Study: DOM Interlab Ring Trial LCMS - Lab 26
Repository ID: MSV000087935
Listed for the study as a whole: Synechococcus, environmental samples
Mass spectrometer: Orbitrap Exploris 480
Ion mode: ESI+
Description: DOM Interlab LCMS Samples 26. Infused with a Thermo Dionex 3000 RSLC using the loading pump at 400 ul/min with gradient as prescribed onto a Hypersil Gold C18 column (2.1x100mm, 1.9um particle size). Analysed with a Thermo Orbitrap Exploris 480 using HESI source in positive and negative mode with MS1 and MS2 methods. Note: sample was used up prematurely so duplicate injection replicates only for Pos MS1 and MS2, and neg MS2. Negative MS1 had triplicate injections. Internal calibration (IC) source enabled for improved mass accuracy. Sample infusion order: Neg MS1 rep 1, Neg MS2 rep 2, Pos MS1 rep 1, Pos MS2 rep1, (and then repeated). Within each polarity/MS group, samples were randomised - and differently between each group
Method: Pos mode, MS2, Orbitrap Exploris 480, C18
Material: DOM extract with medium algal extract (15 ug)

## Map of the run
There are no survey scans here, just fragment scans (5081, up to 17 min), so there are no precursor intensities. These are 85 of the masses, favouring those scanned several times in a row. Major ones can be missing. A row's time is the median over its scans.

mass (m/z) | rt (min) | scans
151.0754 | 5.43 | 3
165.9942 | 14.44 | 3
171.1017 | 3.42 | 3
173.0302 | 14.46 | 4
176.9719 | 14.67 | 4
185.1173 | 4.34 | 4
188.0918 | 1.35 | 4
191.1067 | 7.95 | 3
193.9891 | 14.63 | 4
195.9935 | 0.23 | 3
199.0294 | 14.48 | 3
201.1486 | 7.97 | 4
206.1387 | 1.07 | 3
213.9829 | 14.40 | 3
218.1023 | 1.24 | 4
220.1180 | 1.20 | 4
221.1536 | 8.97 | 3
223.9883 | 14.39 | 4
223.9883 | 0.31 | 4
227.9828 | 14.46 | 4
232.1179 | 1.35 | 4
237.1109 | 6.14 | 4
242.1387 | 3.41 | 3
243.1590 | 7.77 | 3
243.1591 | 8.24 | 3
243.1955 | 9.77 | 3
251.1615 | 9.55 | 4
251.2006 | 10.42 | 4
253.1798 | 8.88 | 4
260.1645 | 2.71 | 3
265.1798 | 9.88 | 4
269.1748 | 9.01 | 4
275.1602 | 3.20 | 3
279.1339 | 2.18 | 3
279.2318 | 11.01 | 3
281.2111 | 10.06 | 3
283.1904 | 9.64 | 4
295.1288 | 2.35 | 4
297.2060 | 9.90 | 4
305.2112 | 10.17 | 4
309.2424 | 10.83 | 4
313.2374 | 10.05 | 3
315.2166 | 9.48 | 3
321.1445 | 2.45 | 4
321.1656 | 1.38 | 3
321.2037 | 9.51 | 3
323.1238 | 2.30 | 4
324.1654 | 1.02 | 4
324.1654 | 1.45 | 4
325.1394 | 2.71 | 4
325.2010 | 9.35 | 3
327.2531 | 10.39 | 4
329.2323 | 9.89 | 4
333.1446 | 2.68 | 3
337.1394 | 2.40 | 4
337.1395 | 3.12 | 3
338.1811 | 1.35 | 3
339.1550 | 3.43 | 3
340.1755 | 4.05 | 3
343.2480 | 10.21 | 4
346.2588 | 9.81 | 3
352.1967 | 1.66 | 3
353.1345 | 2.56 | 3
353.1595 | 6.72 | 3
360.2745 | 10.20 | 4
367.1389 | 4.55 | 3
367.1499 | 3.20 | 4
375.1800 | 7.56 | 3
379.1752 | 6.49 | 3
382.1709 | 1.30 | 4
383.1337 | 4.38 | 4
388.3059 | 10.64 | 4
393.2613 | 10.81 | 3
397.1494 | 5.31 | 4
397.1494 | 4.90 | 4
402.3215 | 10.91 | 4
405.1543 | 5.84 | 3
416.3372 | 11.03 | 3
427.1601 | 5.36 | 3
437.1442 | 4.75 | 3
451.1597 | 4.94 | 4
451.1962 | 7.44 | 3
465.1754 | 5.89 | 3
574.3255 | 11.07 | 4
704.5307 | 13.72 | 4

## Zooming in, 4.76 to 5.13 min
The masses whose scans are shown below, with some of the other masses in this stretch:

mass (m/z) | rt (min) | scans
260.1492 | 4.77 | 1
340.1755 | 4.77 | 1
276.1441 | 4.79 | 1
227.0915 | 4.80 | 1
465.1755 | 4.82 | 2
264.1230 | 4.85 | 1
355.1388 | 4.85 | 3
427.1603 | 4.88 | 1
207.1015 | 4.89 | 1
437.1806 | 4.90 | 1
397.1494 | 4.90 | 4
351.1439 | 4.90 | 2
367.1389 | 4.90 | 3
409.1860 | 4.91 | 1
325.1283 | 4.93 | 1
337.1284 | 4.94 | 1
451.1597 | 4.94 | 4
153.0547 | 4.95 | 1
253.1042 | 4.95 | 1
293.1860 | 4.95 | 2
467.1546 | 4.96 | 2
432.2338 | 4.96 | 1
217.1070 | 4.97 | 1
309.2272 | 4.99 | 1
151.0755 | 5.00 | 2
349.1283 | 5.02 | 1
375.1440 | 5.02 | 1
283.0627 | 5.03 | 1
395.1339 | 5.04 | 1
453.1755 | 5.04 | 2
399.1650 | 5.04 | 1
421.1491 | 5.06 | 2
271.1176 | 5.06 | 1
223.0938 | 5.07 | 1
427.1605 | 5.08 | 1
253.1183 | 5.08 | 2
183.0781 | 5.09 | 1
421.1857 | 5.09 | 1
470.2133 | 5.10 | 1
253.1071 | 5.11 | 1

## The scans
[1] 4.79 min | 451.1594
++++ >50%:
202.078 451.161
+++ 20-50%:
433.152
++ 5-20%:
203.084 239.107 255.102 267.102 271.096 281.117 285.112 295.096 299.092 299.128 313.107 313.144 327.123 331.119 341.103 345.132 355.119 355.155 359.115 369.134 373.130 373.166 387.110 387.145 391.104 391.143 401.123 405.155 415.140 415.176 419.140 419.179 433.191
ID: Composition C22H27O10+; not identified further.
Assigned peaks: m/z 239.107 C16H15O2+; m/z 255.102 C16H15O3+; m/z 267.102 C17H15O3+; m/z 271.096 C16H15O4+; m/z 281.117 C18H17O3+; m/z 285.112 C17H17O4+; m/z 299.092 C17H15O5+; m/z 299.128 C18H19O4+; m/z 313.107 C18H17O5+; m/z 313.144 C19H21O4+; m/z 327.123 C19H19O5+; m/z 341.103 C19H17O6+; m/z 355.155 C21H23O5+ loss of CH4O5; m/z 387.145 C21H23O7+ loss of CH2O2 + H2O; m/z 401.123 C21H21O8+; m/z 405.155 C21H25O8+ loss of CH2O2; m/z 451.161 C22H27O10+ (precursor)

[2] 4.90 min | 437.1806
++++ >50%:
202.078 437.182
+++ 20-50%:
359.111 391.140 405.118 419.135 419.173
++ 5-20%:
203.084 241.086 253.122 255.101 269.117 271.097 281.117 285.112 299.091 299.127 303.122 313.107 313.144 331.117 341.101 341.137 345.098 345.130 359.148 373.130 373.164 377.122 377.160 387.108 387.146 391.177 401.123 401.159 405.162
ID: Losses from the precursor: 2 H2O to 401.159, C2H6O to 391.140, C2H4O2 to 377.160, CH2O2 + H2O to 373.164. Formula: undetermined. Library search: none.

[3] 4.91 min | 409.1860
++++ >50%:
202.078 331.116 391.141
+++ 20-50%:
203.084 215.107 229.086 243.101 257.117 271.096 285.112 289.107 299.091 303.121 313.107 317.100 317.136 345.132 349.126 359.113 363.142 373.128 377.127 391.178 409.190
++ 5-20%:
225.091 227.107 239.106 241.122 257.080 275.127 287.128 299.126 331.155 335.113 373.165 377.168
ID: Best ion formula, uncertain: C21H29O8+. Another ion of the same compound would help confirm this.

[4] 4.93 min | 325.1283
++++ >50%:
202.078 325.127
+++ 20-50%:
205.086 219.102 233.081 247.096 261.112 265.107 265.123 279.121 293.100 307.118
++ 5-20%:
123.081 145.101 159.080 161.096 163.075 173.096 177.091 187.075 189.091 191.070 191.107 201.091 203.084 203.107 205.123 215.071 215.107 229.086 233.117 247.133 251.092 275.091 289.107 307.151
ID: Likely formula C16H20O7 ([M+H]+, ion C16H21O7+).
Assigned peaks: m/z 123.081 C8H11O+; m/z 145.101 C11H13+; m/z 159.080 C11H11O+; m/z 161.096 C11H13O+; m/z 163.075 C10H11O2+; m/z 173.096 C12H13O+; m/z 177.091 C11H13O2+; m/z 187.075 C12H11O2+; m/z 189.091 C12H13O2+; m/z 191.070 C11H11O3+; m/z 191.107 C12H15O2+; m/z 201.091 C13H13O2+; m/z 203.107 C13H15O2+; m/z 205.086 C12H13O3+; m/z 205.123 C13H17O2+; m/z 215.071 C13H11O3+; m/z 215.107 C14H15O2+; m/z 219.102 C13H15O3+; m/z 229.086 C14H13O3+; m/z 233.081 C13H13O4+ loss of C3H8O3; m/z 233.117 C14H17O3+ loss of C2H4O4; m/z 247.096 C14H15O4+ loss of C2H6O3; m/z 247.133 C15H19O3+ loss of CH2O4; m/z 251.092 C13H15O5+ loss of C3H6O2; m/z 261.112 C15H17O4+ loss of CH2O2 + H2O; m/z 265.107 C14H17O5+ loss of C2H4O2; m/z 275.091 C15H15O5+; m/z 289.107 C16H17O5+ loss of 2 H2O; m/z 307.118 C16H19O6+ loss of H2O; m/z 325.127 C16H21O7+ (precursor)

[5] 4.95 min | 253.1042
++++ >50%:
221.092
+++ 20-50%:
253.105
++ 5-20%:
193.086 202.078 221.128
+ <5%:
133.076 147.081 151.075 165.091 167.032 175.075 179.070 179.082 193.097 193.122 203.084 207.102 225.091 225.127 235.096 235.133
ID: Best ion formula, uncertain: C11H18NaO5+. The call may need more than this one scan. Much of the strong signal is not assigned to this ion.

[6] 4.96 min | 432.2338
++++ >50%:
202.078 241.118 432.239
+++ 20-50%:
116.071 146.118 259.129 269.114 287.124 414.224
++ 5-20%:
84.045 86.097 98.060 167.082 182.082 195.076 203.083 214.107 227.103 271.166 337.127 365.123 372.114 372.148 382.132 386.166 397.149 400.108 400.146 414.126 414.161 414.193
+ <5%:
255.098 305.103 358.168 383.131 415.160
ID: Losses from the precursor: H2O to 414.224. Low-mass fragments fit 167.082 C8H11N2O2+, 146.118 C7H16NO2+, 116.071 C5H10NO2+, 98.060 C5H8NO+, 86.097 C5H12N+, 84.045 C4H6NO+. Formula: undetermined. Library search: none.

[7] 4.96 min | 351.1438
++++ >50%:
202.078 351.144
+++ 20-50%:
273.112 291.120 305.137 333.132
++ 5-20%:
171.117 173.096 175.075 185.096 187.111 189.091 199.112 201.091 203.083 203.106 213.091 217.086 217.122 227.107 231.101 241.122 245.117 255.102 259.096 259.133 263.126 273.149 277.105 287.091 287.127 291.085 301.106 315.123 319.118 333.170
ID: Likely formula C18H22O7 ([M+H]+, ion C18H23O7+).
Assigned peaks: m/z 171.117 C13H15+; m/z 173.096 C12H13O+; m/z 175.075 C11H11O2+; m/z 185.096 C13H13O+; m/z 187.111 C13H15O+; m/z 189.091 C12H13O2+; m/z 199.112 C14H15O+; m/z 201.091 C13H13O2+; m/z 203.106 C13H15O2+; m/z 213.091 C14H13O2+; m/z 217.086 C13H13O3+; m/z 217.122 C14H17O2+; m/z 227.107 C15H15O2+; m/z 231.101 C14H15O3+; m/z 241.122 C16H17O2+; m/z 245.117 C15H17O3+; m/z 255.102 C16H15O3+; m/z 259.096 C15H15O4+ loss of C3H8O3; m/z 259.133 C16H19O3+ loss of C2H4O4; m/z 273.112 C16H17O4+ loss of C2H6O3; m/z 273.149 C17H21O3+ loss of CH2O4; m/z 287.091 C16H15O5+; m/z 287.127 C17H19O4+ loss of CH2O2 + H2O; m/z 315.123 C18H19O5+ loss of 2 H2O; m/z 319.118 C17H19O6+ loss of CH4O; m/z 351.144 C18H23O7+ (precursor)

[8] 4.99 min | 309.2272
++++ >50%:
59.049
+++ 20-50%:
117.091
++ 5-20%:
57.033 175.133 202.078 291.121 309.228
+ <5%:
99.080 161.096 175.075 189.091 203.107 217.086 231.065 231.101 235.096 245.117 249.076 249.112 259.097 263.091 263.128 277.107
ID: [M+H]+ of C15H32O6; a weak lead is PPG (5), CC(O)COC(C)COC(C)COC(C)COC(C)CO or something close to it. The call may need more than this one scan.
Assigned peaks: m/z 57.033 C3H5O+; m/z 59.049 C3H7O+; m/z 117.091 C6H13O2+; m/z 175.133 C9H19O3+; m/z 309.228 C15H33O6+ (precursor)
Candidates for C15H32O6 [M+H]+, with the chance of each: PPG (5), CC(O)COC(C)COC(C)COC(C)COC(C)CO: 31%; not listed: 69%

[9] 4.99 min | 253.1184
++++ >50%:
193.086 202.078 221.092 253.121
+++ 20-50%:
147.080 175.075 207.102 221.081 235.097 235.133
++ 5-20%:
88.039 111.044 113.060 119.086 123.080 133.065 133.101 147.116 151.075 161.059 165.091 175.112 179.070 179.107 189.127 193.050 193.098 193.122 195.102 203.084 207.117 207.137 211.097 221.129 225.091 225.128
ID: Losses from the precursor: CH4O to 221.092, C2H4O2 to 193.098. Low-mass fragments fit 151.075 C9H11O2+, 147.116 C11H15+, 133.101 C10H13+, 123.080 C8H11O+, 119.086 C9H11+, 113.060 C6H9O2+, 111.044 C6H7O2+, 88.039 C3H6NO2+. Formula: undetermined. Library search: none.

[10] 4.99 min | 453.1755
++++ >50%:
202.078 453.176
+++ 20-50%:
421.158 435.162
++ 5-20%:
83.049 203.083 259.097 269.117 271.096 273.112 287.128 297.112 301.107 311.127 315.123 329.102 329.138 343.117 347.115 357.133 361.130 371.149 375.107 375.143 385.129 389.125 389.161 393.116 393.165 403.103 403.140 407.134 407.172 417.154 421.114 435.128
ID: Likely formula C22H28O10 ([M+H]+, ion C22H29O10+).
Assigned peaks: m/z 83.049 C5H7O+; m/z 259.097 C15H15O4+; m/z 269.117 C17H17O3+; m/z 271.096 C16H15O4+; m/z 273.112 C16H17O4+; m/z 287.128 C17H19O4+; m/z 301.107 C17H17O5+; m/z 311.127 C19H19O4+; m/z 315.123 C18H19O5+; m/z 329.138 C19H21O5+; m/z 343.117 C19H19O6+; m/z 357.133 C20H21O6+; m/z 371.149 C21H23O6+; m/z 375.107 C19H19O8+; m/z 375.143 C20H23O7+ loss of C2H6O3; m/z 407.134 C20H23O9+ loss of C2H6O; m/z 417.154 C22H25O8+ loss of 2 H2O; m/z 453.176 C22H29O10+ (precursor)

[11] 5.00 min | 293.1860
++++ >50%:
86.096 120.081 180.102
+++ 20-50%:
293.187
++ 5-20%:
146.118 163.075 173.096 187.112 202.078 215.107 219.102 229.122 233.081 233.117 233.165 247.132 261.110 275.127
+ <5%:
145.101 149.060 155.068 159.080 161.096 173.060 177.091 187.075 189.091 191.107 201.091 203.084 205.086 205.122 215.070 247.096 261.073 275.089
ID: [M+H]+ of C16H24N2O3; a weak lead is COC(=O)C(Cc1ccccc1)NC(=O)C(N)CC(C)C or something close to it. Class: Carboxylic acids and derivatives.
Assigned peaks: m/z 86.096 C5H12N+; m/z 120.081 C8H10N+; m/z 146.118 C7H16NO2+; m/z 163.075 C10H11O2+; m/z 173.096 C12H13O+; m/z 180.102 C10H14NO2+; m/z 187.112 C13H15O+; m/z 201.091 C13H13O2+; m/z 205.086 C12H13O3+ loss of C4H12N2; m/z 205.122 C13H17O2+ loss of C3H8N2O; m/z 215.107 C14H15O2+; m/z 219.102 C13H15O3+ loss of C3H10N2; m/z 229.122 C15H17O2+; m/z 233.117 C14H17O3+ loss of C2H8N2; m/z 233.165 C14H21N2O+ loss of C2H4O2; m/z 247.132 C15H19O3+ loss of CH6N2; m/z 293.187 C16H25N2O3+ (precursor)
Candidates for C16H24N2O3 [M+H]+, with the chance of each: COC(=O)C(Cc1ccccc1)NC(=O)C(N)CC(C)C: 23%; not listed: 77%

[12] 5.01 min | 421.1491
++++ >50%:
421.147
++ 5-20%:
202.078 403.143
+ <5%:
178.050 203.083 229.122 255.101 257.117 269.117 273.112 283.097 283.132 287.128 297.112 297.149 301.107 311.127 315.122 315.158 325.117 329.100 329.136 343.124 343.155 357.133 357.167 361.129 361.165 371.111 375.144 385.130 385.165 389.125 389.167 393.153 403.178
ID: Likely formula C21H24O9 ([M+H]+, ion C21H25O9+).
Assigned peaks: m/z 229.122 C15H17O2+; m/z 255.101 C16H15O3+; m/z 257.117 C16H17O3+; m/z 269.117 C17H17O3+; m/z 273.112 C16H17O4+; m/z 283.097 C17H15O4+; m/z 283.132 C18H19O3+; m/z 287.128 C17H19O4+; m/z 297.112 C18H17O4+; m/z 297.149 C19H21O3+; m/z 301.107 C17H17O5+; m/z 311.127 C19H19O4+; m/z 315.122 C18H19O5+; m/z 315.158 C19H23O4+; m/z 343.155 C20H23O5+ loss of CH2O4; m/z 357.133 C20H21O6+ loss of CH2O2 + H2O; m/z 361.129 C19H21O7+ loss of C2H4O2; m/z 375.144 C20H23O7+ loss of CH2O2; m/z 393.153 C20H25O8+ loss of CO; m/z 421.147 C21H25O9+ (precursor)

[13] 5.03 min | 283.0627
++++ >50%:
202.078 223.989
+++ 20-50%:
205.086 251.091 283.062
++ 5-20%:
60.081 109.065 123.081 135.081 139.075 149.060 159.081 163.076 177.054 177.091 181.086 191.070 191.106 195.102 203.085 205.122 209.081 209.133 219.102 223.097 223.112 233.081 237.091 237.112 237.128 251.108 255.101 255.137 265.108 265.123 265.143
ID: Losses from the precursor: C3H9N to 223.989. Low-mass fragments fit 139.075 C8H11O2+, 135.081 C9H11O+, 123.081 C8H11O+, 109.065 C7H9O+, 60.081 C3H10N+. Formula: undetermined. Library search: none.

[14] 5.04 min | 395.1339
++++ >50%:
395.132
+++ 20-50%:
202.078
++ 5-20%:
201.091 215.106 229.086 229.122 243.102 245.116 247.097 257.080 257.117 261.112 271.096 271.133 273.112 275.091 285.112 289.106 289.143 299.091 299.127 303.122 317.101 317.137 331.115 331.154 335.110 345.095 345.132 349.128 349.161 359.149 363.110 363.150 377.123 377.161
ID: Likely formula C19H22O9 ([M+H]+, ion C19H23O9+).
Assigned peaks: m/z 201.091 C13H13O2+; m/z 215.106 C14H15O2+; m/z 229.086 C14H13O3+; m/z 229.122 C15H17O2+; m/z 243.102 C15H15O3+; m/z 245.116 C15H17O3+; m/z 247.097 C14H15O4+; m/z 257.117 C16H17O3+; m/z 261.112 C15H17O4+; m/z 271.096 C16H15O4+; m/z 271.133 C17H19O3+; m/z 273.112 C16H17O4+; m/z 275.091 C15H15O5+; m/z 285.112 C17H17O4+; m/z 289.106 C16H17O5+; m/z 289.143 C17H21O4+; m/z 299.091 C17H15O5+; m/z 299.127 C18H19O4+ loss of CH4O5; m/z 317.101 C17H17O6+ loss of C2H6O3; m/z 349.128 C18H21O7+ loss of CH2O2; m/z 377.123 C19H21O8+ loss of H2O; m/z 395.132 C19H23O9+ (precursor)

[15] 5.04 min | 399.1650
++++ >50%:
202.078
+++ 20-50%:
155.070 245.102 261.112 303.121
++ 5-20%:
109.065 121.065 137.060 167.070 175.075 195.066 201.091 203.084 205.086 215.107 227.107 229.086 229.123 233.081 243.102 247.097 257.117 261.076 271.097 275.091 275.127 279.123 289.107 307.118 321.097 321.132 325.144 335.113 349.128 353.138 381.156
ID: Best ion formula, uncertain: C19H27O9+. Another ion of the same compound would help confirm this.
Assigned peaks: m/z 109.065 C7H9O+; m/z 121.065 C8H9O+; m/z 137.060 C8H9O2+; m/z 155.070 C8H11O3+; m/z 167.070 C9H11O3+; m/z 175.075 C11H11O2+; m/z 195.066 C10H11O4+; m/z 201.091 C13H13O2+; m/z 205.086 C12H13O3+; m/z 215.107 C14H15O2+; m/z 229.123 C15H17O2+; m/z 233.081 C13H13O4+; m/z 245.102 C11H17O6+; m/z 247.097 C14H15O4+; m/z 257.117 C16H17O3+; m/z 261.112 C15H17O4+; m/z 271.097 C16H15O4+; m/z 275.127 C16H19O4+; m/z 279.123 C15H19O5+; m/z 289.107 C16H17O5+; m/z 307.118 C16H19O6+ loss of C3H8O3; m/z 321.097 C16H17O7+; m/z 335.113 C17H19O7+; m/z 349.128 C18H21O7+

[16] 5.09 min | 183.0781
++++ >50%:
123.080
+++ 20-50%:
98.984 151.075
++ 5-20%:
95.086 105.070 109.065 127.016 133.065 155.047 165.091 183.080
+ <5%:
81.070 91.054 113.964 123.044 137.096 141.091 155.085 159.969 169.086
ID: Composition C6H16O4P+; not identified further. Much of the strong signal is not assigned to this ion.

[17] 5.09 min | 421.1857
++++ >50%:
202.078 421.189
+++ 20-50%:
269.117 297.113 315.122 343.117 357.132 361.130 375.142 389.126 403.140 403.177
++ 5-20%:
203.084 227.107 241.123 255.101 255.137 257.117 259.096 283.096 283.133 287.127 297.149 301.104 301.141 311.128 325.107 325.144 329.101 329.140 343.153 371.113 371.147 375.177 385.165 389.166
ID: Likely formula C22H28O8 ([M+H]+, ion C22H29O8+).
Assigned peaks: m/z 227.107 C15H15O2+; m/z 241.123 C16H17O2+; m/z 255.101 C16H15O3+; m/z 255.137 C17H19O2+; m/z 257.117 C16H17O3+; m/z 259.096 C15H15O4+; m/z 269.117 C17H17O3+; m/z 283.133 C18H19O3+; m/z 287.127 C17H19O4+; m/z 297.149 C19H21O3+; m/z 311.128 C19H19O4+; m/z 315.122 C18H19O5+; m/z 325.107 C19H17O5+; m/z 325.144 C20H21O4+; m/z 343.117 C19H19O6+; m/z 357.132 C20H21O6+; m/z 385.165 C22H25O6+ loss of 2 H2O; m/z 421.189 C22H29O8+ (precursor)

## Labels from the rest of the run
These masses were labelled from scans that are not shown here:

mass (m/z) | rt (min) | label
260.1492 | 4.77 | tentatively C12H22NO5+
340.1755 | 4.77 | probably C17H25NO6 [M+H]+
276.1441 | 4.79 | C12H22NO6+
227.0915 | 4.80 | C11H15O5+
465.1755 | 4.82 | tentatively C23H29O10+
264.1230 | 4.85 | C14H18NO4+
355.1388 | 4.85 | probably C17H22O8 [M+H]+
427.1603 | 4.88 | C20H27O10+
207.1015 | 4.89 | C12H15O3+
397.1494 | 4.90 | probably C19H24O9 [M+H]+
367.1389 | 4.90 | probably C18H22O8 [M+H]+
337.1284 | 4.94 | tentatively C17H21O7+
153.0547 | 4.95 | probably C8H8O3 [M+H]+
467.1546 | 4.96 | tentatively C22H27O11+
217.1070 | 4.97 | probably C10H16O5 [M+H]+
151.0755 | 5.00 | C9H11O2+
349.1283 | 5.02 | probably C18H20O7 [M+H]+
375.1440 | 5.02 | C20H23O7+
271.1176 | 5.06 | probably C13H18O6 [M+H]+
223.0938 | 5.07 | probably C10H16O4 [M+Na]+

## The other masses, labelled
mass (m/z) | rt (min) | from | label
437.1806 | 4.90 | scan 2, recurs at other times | unassigned (perhaps background, or a peak's tail)
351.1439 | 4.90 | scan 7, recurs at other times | probably C18H22O7 [M+H]+ (perhaps background, or a peak's tail)
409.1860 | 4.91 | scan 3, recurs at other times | tentatively C21H29O8+ (perhaps background, or a peak's tail)
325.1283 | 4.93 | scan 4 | probably C16H20O7 [M+H]+
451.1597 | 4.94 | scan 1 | C22H27O10+
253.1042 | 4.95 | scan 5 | tentatively C11H18NaO5+ (the spectrum may be mixed)
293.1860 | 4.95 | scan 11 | tentatively COC(=O)C(Cc1ccccc1)NC(=O)C(N)CC(C)C or an isomer, C16H24N2O3 [M+H]+
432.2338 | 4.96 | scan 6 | unassigned
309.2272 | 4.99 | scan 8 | tentatively PPG (5) or an isomer, C15H32O6 [M+H]+, usually a lab contaminant
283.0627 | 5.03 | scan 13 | unassigned
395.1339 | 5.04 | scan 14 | probably C19H22O9 [M+H]+
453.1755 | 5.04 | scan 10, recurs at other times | probably C22H28O10 [M+H]+ (perhaps background, or a peak's tail)
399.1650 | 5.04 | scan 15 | tentatively C19H27O9+
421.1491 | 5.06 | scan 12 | probably C21H24O9 [M+H]+
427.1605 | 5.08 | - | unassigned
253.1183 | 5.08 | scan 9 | unassigned
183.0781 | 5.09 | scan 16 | probably C6H16O4P+ (the spectrum may be mixed)
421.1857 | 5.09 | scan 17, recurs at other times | probably C22H28O8 [M+H]+ (perhaps background, or a peak's tail)
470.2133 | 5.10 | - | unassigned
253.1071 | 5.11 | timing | probably [M+H-H2O]+ of the molecule that gives 271.1176 (C13H18O6)

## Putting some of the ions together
- At 5.06 min, 2 masses probably come from one molecule, C13H18O6: 271.1176 [M+H]+ and 253.1071 [M+H-H2O]+.